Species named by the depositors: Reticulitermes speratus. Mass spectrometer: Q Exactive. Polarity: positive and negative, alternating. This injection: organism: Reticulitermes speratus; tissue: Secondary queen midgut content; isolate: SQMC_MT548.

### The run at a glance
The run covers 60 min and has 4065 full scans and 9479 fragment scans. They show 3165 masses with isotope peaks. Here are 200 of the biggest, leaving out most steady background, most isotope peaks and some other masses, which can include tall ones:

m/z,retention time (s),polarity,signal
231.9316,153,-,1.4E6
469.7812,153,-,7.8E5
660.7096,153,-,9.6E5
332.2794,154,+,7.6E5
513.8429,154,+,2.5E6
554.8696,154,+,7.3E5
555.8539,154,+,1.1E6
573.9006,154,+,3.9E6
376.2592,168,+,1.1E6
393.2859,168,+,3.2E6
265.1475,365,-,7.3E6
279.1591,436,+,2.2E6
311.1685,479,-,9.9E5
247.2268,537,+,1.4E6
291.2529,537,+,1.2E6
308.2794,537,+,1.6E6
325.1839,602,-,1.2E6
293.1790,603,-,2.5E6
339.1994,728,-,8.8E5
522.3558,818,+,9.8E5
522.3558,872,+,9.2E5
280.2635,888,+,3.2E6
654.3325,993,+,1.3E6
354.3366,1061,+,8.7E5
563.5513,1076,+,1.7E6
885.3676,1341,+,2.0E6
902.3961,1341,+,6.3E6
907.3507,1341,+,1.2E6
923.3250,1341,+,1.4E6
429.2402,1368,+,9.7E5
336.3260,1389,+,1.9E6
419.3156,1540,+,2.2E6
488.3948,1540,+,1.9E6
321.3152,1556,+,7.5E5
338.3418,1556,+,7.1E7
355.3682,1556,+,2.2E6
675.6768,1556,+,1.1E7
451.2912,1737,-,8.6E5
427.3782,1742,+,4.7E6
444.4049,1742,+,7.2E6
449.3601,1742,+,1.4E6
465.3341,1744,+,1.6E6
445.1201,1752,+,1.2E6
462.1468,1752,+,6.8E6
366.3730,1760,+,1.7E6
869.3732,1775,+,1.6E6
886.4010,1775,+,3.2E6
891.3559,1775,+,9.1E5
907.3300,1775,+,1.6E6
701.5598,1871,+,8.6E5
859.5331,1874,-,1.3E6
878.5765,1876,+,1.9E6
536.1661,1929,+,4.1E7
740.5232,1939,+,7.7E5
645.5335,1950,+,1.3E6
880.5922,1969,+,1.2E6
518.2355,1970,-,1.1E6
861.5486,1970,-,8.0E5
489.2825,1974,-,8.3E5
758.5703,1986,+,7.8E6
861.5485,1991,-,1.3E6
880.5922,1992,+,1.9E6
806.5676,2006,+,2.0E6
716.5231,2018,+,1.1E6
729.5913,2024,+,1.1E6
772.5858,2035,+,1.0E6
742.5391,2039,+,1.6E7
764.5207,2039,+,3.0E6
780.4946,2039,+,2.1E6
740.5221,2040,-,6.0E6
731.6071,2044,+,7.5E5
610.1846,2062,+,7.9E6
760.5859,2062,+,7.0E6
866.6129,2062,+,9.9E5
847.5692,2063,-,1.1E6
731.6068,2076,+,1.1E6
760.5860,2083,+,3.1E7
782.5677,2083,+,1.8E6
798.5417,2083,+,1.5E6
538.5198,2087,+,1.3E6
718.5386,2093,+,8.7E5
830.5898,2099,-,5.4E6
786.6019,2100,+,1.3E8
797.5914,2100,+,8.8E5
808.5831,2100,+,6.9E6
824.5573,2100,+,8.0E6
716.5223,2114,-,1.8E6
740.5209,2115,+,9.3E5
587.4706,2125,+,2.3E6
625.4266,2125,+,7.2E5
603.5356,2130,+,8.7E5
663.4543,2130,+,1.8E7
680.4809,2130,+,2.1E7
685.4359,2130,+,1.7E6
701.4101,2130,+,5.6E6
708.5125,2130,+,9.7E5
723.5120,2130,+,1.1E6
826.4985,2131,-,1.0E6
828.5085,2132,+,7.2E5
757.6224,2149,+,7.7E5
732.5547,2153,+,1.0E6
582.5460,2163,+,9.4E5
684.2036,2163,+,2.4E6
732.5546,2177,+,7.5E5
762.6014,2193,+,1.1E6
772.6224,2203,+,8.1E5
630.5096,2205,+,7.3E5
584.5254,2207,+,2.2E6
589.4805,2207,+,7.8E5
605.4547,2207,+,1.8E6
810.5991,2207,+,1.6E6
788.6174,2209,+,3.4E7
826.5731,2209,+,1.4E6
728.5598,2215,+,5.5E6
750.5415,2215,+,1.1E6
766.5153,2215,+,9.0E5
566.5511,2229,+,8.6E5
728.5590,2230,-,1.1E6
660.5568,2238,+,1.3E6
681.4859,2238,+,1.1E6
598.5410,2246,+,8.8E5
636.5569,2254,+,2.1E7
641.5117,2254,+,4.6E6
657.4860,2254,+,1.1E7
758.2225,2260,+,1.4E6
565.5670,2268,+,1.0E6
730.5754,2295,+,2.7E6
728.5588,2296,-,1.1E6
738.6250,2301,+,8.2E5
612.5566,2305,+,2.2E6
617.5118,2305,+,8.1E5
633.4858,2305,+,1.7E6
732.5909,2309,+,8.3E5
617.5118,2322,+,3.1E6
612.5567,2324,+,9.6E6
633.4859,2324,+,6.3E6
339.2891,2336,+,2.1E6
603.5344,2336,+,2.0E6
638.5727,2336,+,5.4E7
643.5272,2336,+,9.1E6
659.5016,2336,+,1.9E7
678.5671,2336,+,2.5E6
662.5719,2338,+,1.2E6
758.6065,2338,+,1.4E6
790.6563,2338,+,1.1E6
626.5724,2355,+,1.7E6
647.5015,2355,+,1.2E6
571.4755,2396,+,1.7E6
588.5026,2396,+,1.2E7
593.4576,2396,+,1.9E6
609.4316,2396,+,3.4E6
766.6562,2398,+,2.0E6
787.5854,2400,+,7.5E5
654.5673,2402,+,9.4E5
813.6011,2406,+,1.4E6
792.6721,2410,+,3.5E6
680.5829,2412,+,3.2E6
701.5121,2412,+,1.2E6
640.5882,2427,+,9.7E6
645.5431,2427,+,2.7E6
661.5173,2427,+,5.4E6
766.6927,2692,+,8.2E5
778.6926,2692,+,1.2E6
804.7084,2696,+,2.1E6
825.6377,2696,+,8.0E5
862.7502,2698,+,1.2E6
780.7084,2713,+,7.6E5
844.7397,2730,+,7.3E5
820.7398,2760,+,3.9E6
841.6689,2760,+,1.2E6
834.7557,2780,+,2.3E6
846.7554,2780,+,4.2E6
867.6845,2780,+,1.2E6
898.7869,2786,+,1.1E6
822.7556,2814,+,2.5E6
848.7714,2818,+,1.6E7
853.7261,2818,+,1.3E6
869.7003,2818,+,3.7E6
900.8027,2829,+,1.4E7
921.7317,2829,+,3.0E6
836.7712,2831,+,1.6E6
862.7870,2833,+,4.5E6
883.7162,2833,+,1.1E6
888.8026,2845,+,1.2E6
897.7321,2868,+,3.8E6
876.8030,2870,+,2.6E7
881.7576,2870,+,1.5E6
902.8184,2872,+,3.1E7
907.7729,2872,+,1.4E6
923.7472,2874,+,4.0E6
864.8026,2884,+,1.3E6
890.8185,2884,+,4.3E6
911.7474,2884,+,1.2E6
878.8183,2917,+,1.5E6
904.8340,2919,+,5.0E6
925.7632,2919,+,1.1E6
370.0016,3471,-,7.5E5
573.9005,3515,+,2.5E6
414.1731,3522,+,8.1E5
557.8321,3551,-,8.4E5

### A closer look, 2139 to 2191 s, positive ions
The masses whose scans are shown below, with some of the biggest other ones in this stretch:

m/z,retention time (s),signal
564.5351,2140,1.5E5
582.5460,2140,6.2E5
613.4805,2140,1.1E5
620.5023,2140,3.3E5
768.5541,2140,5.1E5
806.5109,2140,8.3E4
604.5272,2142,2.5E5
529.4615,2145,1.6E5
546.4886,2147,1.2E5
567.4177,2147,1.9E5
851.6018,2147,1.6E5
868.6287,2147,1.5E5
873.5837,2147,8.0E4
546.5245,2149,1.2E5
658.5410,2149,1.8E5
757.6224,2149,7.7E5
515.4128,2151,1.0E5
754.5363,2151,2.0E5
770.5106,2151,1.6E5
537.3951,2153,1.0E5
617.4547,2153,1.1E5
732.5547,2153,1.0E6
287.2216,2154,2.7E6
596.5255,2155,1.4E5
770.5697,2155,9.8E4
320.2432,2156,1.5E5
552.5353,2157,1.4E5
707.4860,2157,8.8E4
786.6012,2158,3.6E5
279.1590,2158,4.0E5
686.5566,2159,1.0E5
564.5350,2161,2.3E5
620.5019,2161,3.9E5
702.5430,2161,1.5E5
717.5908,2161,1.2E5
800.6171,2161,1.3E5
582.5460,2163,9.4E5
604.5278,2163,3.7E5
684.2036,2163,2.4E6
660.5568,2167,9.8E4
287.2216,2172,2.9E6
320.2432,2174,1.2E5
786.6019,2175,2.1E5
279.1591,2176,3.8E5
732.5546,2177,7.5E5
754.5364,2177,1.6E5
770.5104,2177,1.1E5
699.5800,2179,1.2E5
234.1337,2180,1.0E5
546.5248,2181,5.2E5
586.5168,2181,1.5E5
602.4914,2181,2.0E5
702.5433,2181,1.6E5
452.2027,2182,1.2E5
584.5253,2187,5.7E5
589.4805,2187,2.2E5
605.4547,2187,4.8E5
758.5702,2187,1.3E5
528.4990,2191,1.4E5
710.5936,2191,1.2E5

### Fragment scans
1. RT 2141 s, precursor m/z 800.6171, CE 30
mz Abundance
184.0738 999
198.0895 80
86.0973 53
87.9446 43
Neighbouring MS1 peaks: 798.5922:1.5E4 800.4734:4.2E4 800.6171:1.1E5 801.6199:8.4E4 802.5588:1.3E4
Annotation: C45H87NO8P+; most likely C45H86NO8P as [M+H]+. No structure assigned. Confidence 0.96. Class: Glycerophospholipids.
Fragment ions: 198.0895: C6H17NO4P+; 184.0738: C5H15NO4P+; 86.0973: C5H12N+

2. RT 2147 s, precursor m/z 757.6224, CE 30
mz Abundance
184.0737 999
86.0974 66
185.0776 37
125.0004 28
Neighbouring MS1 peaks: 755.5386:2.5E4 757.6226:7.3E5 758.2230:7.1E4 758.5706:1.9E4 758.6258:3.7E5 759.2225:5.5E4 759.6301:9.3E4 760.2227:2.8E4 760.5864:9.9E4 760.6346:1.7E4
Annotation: [M+H]+ of SM 38:2;O2, C43H85N2O6P (rule-based lipid annotation).
Fragment ions: 184.0737: C5H15NO4P+; 86.0974: C5H12N+

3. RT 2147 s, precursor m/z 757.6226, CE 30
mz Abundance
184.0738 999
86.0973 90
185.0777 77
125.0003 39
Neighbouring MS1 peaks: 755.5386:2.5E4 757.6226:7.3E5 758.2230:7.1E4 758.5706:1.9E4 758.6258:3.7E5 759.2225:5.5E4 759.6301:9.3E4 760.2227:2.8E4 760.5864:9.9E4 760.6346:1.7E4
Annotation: Lipid: SM 38:2;O2 (C43H85N2O6P, [M+H]+). Only the total of carbons and double bonds is known.
Fragment ions: 184.0738: C5H15NO4P+; 86.0973: C5H12N+

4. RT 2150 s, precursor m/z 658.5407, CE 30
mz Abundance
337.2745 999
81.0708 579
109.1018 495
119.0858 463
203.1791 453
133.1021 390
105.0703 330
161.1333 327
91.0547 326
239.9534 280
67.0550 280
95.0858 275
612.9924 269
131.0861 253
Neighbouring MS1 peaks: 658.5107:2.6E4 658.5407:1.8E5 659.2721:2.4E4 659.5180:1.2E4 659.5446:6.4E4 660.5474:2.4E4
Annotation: Best ion formula, uncertain: C41H72NO5+.
Fragment ions: 337.2745: C21H37O3+; 203.1791: C15H23+; 161.1333: C12H17+; 133.1021: C10H13+; 131.0861: C10H11+; 119.0858: C9H11+; 109.1018: C8H13+; 105.0703: C8H9+; 95.0858: C7H11+; 91.0547: C7H7+; 81.0708: C6H9+; 67.0550: C5H7+

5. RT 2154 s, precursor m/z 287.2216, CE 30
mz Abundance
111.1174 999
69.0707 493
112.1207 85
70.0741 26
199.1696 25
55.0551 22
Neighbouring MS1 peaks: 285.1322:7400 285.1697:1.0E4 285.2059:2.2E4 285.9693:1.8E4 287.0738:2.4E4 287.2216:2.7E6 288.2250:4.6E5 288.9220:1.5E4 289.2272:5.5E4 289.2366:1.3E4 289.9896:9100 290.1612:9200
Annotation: Putatively 2,2,4-Trimethyl-1,3-pentadienol diisobutyrate (C16H30O4, [M+H]+): CC(C)C(=O)OCC(C)(C)C(OC(=O)C(C)C)C(C)C. Class: Organic acids and derivatives > Carboxylic acids and derivatives.
Fragment ions: 111.1174: C8H15+; 69.0707: C5H9+; 55.0551: C4H7+

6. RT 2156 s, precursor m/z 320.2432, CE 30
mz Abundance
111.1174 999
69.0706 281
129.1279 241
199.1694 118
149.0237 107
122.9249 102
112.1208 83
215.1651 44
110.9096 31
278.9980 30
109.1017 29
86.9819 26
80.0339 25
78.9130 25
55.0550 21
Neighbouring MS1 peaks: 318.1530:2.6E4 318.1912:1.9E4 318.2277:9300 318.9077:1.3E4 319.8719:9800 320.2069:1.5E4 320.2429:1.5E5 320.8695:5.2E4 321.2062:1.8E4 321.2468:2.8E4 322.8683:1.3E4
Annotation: C16H34NO5+; most likely C16H30O5 as [M+NH4]+. No structure assigned. Confidence 0.95.
Fragment ions: 215.1651: C12H23O3+; 199.1694: C12H23O2+; 129.1279: C8H17O+; 111.1174: C8H15+; 69.0706: C5H9+

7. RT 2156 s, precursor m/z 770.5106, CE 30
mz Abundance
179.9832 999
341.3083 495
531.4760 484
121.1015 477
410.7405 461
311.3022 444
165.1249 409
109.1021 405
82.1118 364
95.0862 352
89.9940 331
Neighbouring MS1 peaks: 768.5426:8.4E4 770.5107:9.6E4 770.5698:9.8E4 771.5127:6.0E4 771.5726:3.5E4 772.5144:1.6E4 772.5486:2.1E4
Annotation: Likely the lipid PE 35:1 (C40H78NO8P, [M+K]+). This ion alone may not settle the call. Confidence 0.81. The spectrum may be mixed.
Fragment ions: 341.3083: C24H39N+•; 179.9832: C2H8KNO4P+; 121.1015: C9H13+; 109.1021: C8H13+; 95.0862: C7H11+

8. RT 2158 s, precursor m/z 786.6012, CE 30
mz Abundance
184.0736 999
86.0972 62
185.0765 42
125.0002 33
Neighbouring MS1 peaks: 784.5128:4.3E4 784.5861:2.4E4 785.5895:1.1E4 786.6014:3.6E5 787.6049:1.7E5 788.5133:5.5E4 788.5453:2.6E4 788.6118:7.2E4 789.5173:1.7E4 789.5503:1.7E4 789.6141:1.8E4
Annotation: Fragments are those of a phosphatidylcholine. Mass fits PC 36:2, C44H84NO8P, as [M+H]+. Only the total of carbons and double bonds is known.
Fragment ions: 184.0736: C5H15NO4P+; 86.0972: C5H12N+

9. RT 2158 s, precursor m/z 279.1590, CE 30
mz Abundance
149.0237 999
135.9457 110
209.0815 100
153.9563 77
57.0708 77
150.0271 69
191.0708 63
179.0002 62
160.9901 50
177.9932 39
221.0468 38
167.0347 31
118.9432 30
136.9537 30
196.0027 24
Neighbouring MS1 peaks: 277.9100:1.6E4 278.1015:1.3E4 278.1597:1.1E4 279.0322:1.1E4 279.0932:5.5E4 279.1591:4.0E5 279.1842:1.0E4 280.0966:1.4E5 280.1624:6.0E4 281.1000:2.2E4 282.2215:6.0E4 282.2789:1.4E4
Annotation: C16H23O4+; most likely C16H22O4 as [M+H]+. No structure assigned. Confidence 1.00. Class: Benzene and substituted derivatives.
Fragment ions: 209.0815: C11H13O4+ loss of C5H10; 191.0708: C11H11O3+ loss of C5H12O; 149.0237: C8H5O3+; 57.0708: C4H9+

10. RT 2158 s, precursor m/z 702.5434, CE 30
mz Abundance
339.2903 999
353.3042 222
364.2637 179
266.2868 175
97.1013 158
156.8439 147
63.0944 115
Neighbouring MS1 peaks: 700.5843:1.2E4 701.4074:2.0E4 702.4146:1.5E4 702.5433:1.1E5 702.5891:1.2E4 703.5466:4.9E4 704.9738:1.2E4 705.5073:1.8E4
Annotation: Ion formula C39H77NO7P+; adduct and structure open. Confidence 0.99. Class: Glycerophospholipids.
Fragment ions: 364.2637: C25H34NO+; 339.2903: C21H39O3+; 97.1013: C7H13+

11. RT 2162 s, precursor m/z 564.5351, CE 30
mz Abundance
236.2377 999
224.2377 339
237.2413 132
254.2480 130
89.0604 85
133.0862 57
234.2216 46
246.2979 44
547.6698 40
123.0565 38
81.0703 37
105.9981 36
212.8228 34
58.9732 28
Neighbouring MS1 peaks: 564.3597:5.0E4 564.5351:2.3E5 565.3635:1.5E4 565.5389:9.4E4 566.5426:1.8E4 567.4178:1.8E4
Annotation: C36H70NO3+; most likely C36H69NO3 as [M+H]+. No structure assigned. Confidence 0.94. Class: Sphingolipids.
Fragment ions: 254.2480: C16H32NO+; 236.2377: C16H30N+; 234.2216: C16H28N+; 224.2377: C15H30N+

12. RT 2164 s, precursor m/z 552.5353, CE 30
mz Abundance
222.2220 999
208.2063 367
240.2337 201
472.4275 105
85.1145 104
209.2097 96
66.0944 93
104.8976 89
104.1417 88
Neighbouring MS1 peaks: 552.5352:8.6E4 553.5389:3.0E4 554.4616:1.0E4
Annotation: Ion formula C35H70NO3+; adduct and structure open. Confidence 0.92. Class: Sphingolipids.
Fragment ions: 240.2337: C15H30NO+; 222.2220: C15H28N+; 208.2063: C14H26N+

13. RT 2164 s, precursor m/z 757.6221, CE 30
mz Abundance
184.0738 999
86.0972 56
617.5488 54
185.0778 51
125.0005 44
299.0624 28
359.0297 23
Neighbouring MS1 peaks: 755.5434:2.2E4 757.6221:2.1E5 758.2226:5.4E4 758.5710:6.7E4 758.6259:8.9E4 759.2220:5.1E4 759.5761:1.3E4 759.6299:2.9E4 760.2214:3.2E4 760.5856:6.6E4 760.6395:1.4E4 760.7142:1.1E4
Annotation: Level 3: SM 38:2;O2 | C43H85N2O6P | [M+H]+.
Fragment ions: 184.0738: C5H15NO4P+; 125.0005: C2H6O4P+; 86.0972: C5H12N+

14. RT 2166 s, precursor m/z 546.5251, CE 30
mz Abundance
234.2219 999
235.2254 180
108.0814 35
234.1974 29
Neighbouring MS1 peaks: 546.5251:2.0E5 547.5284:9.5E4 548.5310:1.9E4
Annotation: Ion formula C36H68NO2+; adduct and structure open. Confidence 0.95. Class: Fatty Acyls.
Fragment ions: 234.2219: C16H28N+

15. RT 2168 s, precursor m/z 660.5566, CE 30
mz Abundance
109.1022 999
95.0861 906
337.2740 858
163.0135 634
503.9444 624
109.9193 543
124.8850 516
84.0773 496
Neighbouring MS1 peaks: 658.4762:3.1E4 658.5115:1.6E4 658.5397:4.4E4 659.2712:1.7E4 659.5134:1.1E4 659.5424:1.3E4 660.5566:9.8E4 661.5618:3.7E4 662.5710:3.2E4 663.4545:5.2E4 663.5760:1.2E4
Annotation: Best ion formula, uncertain: C41H74NO5+.

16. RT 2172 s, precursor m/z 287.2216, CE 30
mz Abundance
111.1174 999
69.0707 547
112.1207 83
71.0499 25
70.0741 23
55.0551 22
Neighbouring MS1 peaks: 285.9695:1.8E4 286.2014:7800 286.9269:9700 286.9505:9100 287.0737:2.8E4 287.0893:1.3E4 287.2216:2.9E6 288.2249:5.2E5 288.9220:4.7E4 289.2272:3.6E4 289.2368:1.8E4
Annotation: [M+H]+, C16H30O4, CC(C)C(=O)OCC(C)(C)C(OC(=O)C(C)C)C(C)C, 2,2,4-Trimethyl-1,3-pentadienol diisobutyrate [level 2]. (Carboxylic acids and derivatives).
Fragment ions: 111.1174: C8H15+; 71.0499: C4H7O+; 69.0707: C5H9+; 55.0551: C4H7+

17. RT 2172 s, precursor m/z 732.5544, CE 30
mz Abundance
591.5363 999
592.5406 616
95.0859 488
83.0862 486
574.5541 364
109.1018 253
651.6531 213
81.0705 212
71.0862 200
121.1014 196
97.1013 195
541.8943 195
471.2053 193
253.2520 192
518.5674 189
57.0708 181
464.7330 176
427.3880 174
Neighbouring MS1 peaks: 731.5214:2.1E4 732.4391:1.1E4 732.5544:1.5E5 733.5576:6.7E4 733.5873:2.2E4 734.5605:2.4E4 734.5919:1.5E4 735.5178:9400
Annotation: Level 3: PE 35:1 | C40H78NO8P | [M+H]+. Only the total of carbons and double bonds is known.
Fragment ions: 591.5363: C38H71O4+; 518.5674: C36H72N+; 121.1014: C9H13+; 109.1018: C8H13+; 97.1013: C7H13+; 95.0859: C7H11+; 83.0862: C6H11+; 81.0705: C6H9+; 71.0862: C5H11+; 57.0708: C4H9+

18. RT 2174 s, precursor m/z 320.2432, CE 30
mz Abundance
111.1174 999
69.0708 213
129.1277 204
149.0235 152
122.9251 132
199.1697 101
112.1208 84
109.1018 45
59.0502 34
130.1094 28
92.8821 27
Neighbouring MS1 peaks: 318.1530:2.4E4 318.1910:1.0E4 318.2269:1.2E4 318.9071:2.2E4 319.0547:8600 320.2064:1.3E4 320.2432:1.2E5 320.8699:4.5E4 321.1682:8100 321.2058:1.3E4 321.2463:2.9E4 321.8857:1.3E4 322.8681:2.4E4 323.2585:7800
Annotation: C16H34NO5+; most likely C16H30O5 as [M+NH4]+. No structure assigned. Confidence 0.95.
Fragment ions: 199.1697: C12H23O2+; 129.1277: C8H17O+; 111.1174: C8H15+; 109.1018: C8H13+; 69.0708: C5H9+

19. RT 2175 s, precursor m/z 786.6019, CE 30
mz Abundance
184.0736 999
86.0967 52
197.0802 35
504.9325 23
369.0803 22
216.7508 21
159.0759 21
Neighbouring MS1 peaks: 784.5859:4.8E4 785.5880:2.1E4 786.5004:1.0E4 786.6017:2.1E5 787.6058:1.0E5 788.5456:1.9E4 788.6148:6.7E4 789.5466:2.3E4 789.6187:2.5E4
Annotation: [M+H]+ of PC 36:2, C44H84NO8P (rule-based lipid annotation). Sum composition; the individual chains are not resolved.
Fragment ions: 184.0736: C5H15NO4P+; 86.0967: C5H12N+

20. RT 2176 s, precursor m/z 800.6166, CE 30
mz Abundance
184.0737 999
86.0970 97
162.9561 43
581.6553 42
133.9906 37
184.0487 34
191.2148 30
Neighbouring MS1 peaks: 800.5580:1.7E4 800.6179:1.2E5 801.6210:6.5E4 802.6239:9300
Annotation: Ion formula C45H87NO8P+; adduct and structure open. Confidence 1.00. Class: Glycerophospholipids.
Fragment ions: 184.0737: C5H15NO4P+; 86.0970: C5H12N+

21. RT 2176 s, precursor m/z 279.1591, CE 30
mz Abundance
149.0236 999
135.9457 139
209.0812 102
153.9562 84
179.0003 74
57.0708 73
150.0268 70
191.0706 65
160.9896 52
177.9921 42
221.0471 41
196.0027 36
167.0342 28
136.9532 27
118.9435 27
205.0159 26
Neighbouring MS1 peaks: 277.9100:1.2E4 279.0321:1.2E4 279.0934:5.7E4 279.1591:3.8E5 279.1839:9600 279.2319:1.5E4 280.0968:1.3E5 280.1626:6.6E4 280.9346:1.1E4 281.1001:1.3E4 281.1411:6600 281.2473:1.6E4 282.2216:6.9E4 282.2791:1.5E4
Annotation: C16H23O4+; most likely C16H22O4 as [M+H]+. No structure assigned. Confidence 1.00. Class: Benzene and substituted derivatives.
Fragment ions: 209.0812: C11H13O4+ loss of C5H10; 191.0706: C11H11O3+ loss of C5H12O; 149.0236: C8H5O3+; 57.0708: C4H9+

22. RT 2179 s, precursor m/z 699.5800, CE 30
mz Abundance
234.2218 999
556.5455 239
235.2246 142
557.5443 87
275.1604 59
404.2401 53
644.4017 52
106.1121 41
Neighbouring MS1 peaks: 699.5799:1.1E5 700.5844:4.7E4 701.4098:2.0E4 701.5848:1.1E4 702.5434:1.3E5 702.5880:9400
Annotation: Best ion formula, uncertain: C40H80N2O5P+. This ion alone may not settle the call. Confidence 0.53.
Fragment ions: 556.5455: C38H70NO+; 234.2218: C16H28N+

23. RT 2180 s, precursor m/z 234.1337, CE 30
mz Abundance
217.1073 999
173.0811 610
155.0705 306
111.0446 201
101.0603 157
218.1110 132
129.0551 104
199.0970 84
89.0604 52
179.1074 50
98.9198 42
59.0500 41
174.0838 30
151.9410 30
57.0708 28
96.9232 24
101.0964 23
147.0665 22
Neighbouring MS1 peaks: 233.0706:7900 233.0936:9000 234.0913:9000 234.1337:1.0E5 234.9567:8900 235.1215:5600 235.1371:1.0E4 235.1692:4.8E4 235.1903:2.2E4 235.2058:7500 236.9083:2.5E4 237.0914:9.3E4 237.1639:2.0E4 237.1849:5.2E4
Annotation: Ion formula C10H20NO5+; adduct and structure open. Confidence 1.00.
Fragment ions: 217.1073: C10H17O5+ loss of NH3; 199.0970: C10H15O4+ loss of H2O + NH3; 173.0811: C8H13O4+ loss of C2H7NO; 155.0705: C8H11O3+; 129.0551: C6H9O3+; 111.0446: C6H7O2+; 101.0603: C5H9O2+; 89.0604: C4H9O2+; 59.0500: C3H7O+

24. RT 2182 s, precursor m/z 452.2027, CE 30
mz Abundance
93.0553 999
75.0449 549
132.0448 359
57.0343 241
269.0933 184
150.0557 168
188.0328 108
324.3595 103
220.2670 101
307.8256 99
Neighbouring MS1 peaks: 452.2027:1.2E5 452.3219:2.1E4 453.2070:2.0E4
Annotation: C21H30N3O8+; most likely C21H26N2O8 as [M+NH4]+. No structure assigned. Confidence 0.92. Class: Benzene and substituted derivatives.
Fragment ions: 188.0328: C7H8O6+•; 150.0557: C8H8NO2+; 132.0448: C8H6NO+; 93.0553: C3H9O3+; 75.0449: C3H7O2+; 57.0343: C3H5O+
Structure candidates for C21H26N2O8 [M+NH4]+, most likely first: O=C(Nc1ccc(Cc2ccc(NC(=O)OCC(O)CO)cc2)cc1)OCC(O)CO (in silico): 21%; O=C(Nc1ccc(Cc2ccc(NC(=O)OC(CO)CO)cc2)cc1)OC(CO)CO: 6%; none of these: 73%

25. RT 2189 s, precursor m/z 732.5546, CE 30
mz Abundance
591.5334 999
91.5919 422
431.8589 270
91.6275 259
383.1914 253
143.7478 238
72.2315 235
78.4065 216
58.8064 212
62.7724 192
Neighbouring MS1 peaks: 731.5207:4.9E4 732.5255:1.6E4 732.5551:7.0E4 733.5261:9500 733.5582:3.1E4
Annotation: Best ion formula, uncertain: C40H79NO8P+. Much of the strong signal is not assigned to this ion.

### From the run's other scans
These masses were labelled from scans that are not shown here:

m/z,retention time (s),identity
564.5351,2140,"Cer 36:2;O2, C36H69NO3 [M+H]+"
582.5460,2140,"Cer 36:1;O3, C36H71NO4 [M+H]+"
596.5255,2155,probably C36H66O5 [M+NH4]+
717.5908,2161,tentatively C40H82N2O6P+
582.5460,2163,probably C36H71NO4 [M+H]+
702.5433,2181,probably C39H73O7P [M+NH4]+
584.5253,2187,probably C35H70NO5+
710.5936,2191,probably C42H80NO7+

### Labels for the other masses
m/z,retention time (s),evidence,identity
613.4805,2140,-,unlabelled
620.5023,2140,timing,probably [M+K]+ of the molecule that gives 582.5460 (Cer 36:1;O3)
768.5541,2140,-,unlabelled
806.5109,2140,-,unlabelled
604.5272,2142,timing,probably [M+Na]+ of the molecule that gives 582.5460 (Cer 36:1;O3)
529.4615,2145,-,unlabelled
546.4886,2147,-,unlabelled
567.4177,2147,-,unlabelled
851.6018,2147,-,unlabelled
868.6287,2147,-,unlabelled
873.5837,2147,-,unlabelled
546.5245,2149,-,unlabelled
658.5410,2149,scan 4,tentatively C41H72NO5+
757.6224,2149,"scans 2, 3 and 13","SM 38:2;O2, C43H85N2O6P [M+H]+"
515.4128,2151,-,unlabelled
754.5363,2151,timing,probably [M+Na]+ of the molecule that gives 770.5106 (likely PE 35:1)
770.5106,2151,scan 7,"likely PE 35:1, C40H78NO8P [M+K]+ (the spectrum may be mixed)"
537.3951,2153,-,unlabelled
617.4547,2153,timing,probably [M+K]+ of the molecule that gives 596.5255 (C36H66O5)
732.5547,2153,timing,probably [M+H]+ of the molecule that gives 770.5106 (likely PE 35:1)
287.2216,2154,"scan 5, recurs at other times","putatively 2,2,4-Trimethyl-1,3-pentadienol diisobutyrate, C16H30O4 [M+H]+, usually a lab contaminant (perhaps background, or a peak's tail)"
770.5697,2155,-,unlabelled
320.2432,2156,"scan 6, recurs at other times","probably C16H30O5 [M+NH4]+ (perhaps background, or a peak's tail)"
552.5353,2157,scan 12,C35H70NO3+
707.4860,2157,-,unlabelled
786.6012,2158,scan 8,"PC 36:2, C44H84NO8P [M+H]+"
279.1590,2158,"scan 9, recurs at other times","probably C16H22O4 [M+H]+ (perhaps background, or a peak's tail)"
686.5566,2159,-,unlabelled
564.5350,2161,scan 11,probably C36H69NO3 [M+H]+
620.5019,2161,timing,probably [M+K]+ of the molecule that gives 582.5460 (C36H71NO4)
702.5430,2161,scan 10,C39H77NO7P+
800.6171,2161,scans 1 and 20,probably C45H86NO8P [M+H]+
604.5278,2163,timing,probably [M+Na]+ of the molecule that gives 582.5460 (C36H71NO4)
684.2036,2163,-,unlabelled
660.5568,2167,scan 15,tentatively C41H74NO5+
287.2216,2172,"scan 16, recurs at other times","putatively 2,2,4-Trimethyl-1,3-pentadienol diisobutyrate, C16H30O4 [M+H]+, usually a lab contaminant (perhaps background, or a peak's tail)"
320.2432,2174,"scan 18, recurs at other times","probably C16H30O5 [M+NH4]+ (perhaps background, or a peak's tail)"
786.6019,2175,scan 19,"PC 36:2, C44H84NO8P [M+H]+"
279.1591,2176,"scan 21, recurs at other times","probably C16H22O4 [M+H]+ (perhaps background, or a peak's tail)"
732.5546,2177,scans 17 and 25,"PE 35:1, C40H78NO8P [M+H]+"
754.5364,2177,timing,probably [M+Na]+ of the molecule that gives 732.5546 (PE 35:1)
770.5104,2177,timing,probably [M+K]+ of the molecule that gives 732.5546 (PE 35:1)
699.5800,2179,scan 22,tentatively C40H80N2O5P+
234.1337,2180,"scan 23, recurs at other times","C10H20NO5+ (perhaps background, or a peak's tail)"
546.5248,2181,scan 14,C36H68NO2+
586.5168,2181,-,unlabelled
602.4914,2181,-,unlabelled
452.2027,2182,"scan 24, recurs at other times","probably C21H26N2O8 [M+NH4]+ (perhaps background, or a peak's tail)"
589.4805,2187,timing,probably [M+Na]+ of the molecule that gives 584.5253 (C35H66O5)
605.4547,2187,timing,probably [M+K]+ of the molecule that gives 584.5253 (C35H66O5)
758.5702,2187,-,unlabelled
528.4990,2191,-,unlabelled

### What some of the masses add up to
- At 2140 s, 3 masses probably come from one molecule, Cer 36:1;O3 (C36H71NO4): 582.5460 [M+H]+, 604.5272 [M+Na]+ and 620.5023 [M+K]+.
- At 2151 s, 3 masses probably come from one molecule, likely PE 35:1 (C40H78NO8P): 770.5106 [M+K]+, 732.5547 [M+H]+ and 754.5363 [M+Na]+.
- At 2155 s, 2 masses probably come from one molecule, C36H66O5: 596.5255 [M+NH4]+ and 617.4547 [M+K]+.
- At 2163 s, 3 masses probably come from one molecule, C36H71NO4: 582.5460 [M+H]+, 604.5278 [M+Na]+ and 620.5019 [M+K]+.
- At 2177 s, 3 masses probably come from one molecule, PE 35:1 (C40H78NO8P): 732.5546 [M+H]+, 754.5364 [M+Na]+ and 770.5104 [M+K]+.
- At 2187 s, 3 masses probably come from one molecule, C35H66O5: 584.5253 [M+NH4]+, 589.4805 [M+Na]+ and 605.4547 [M+K]+.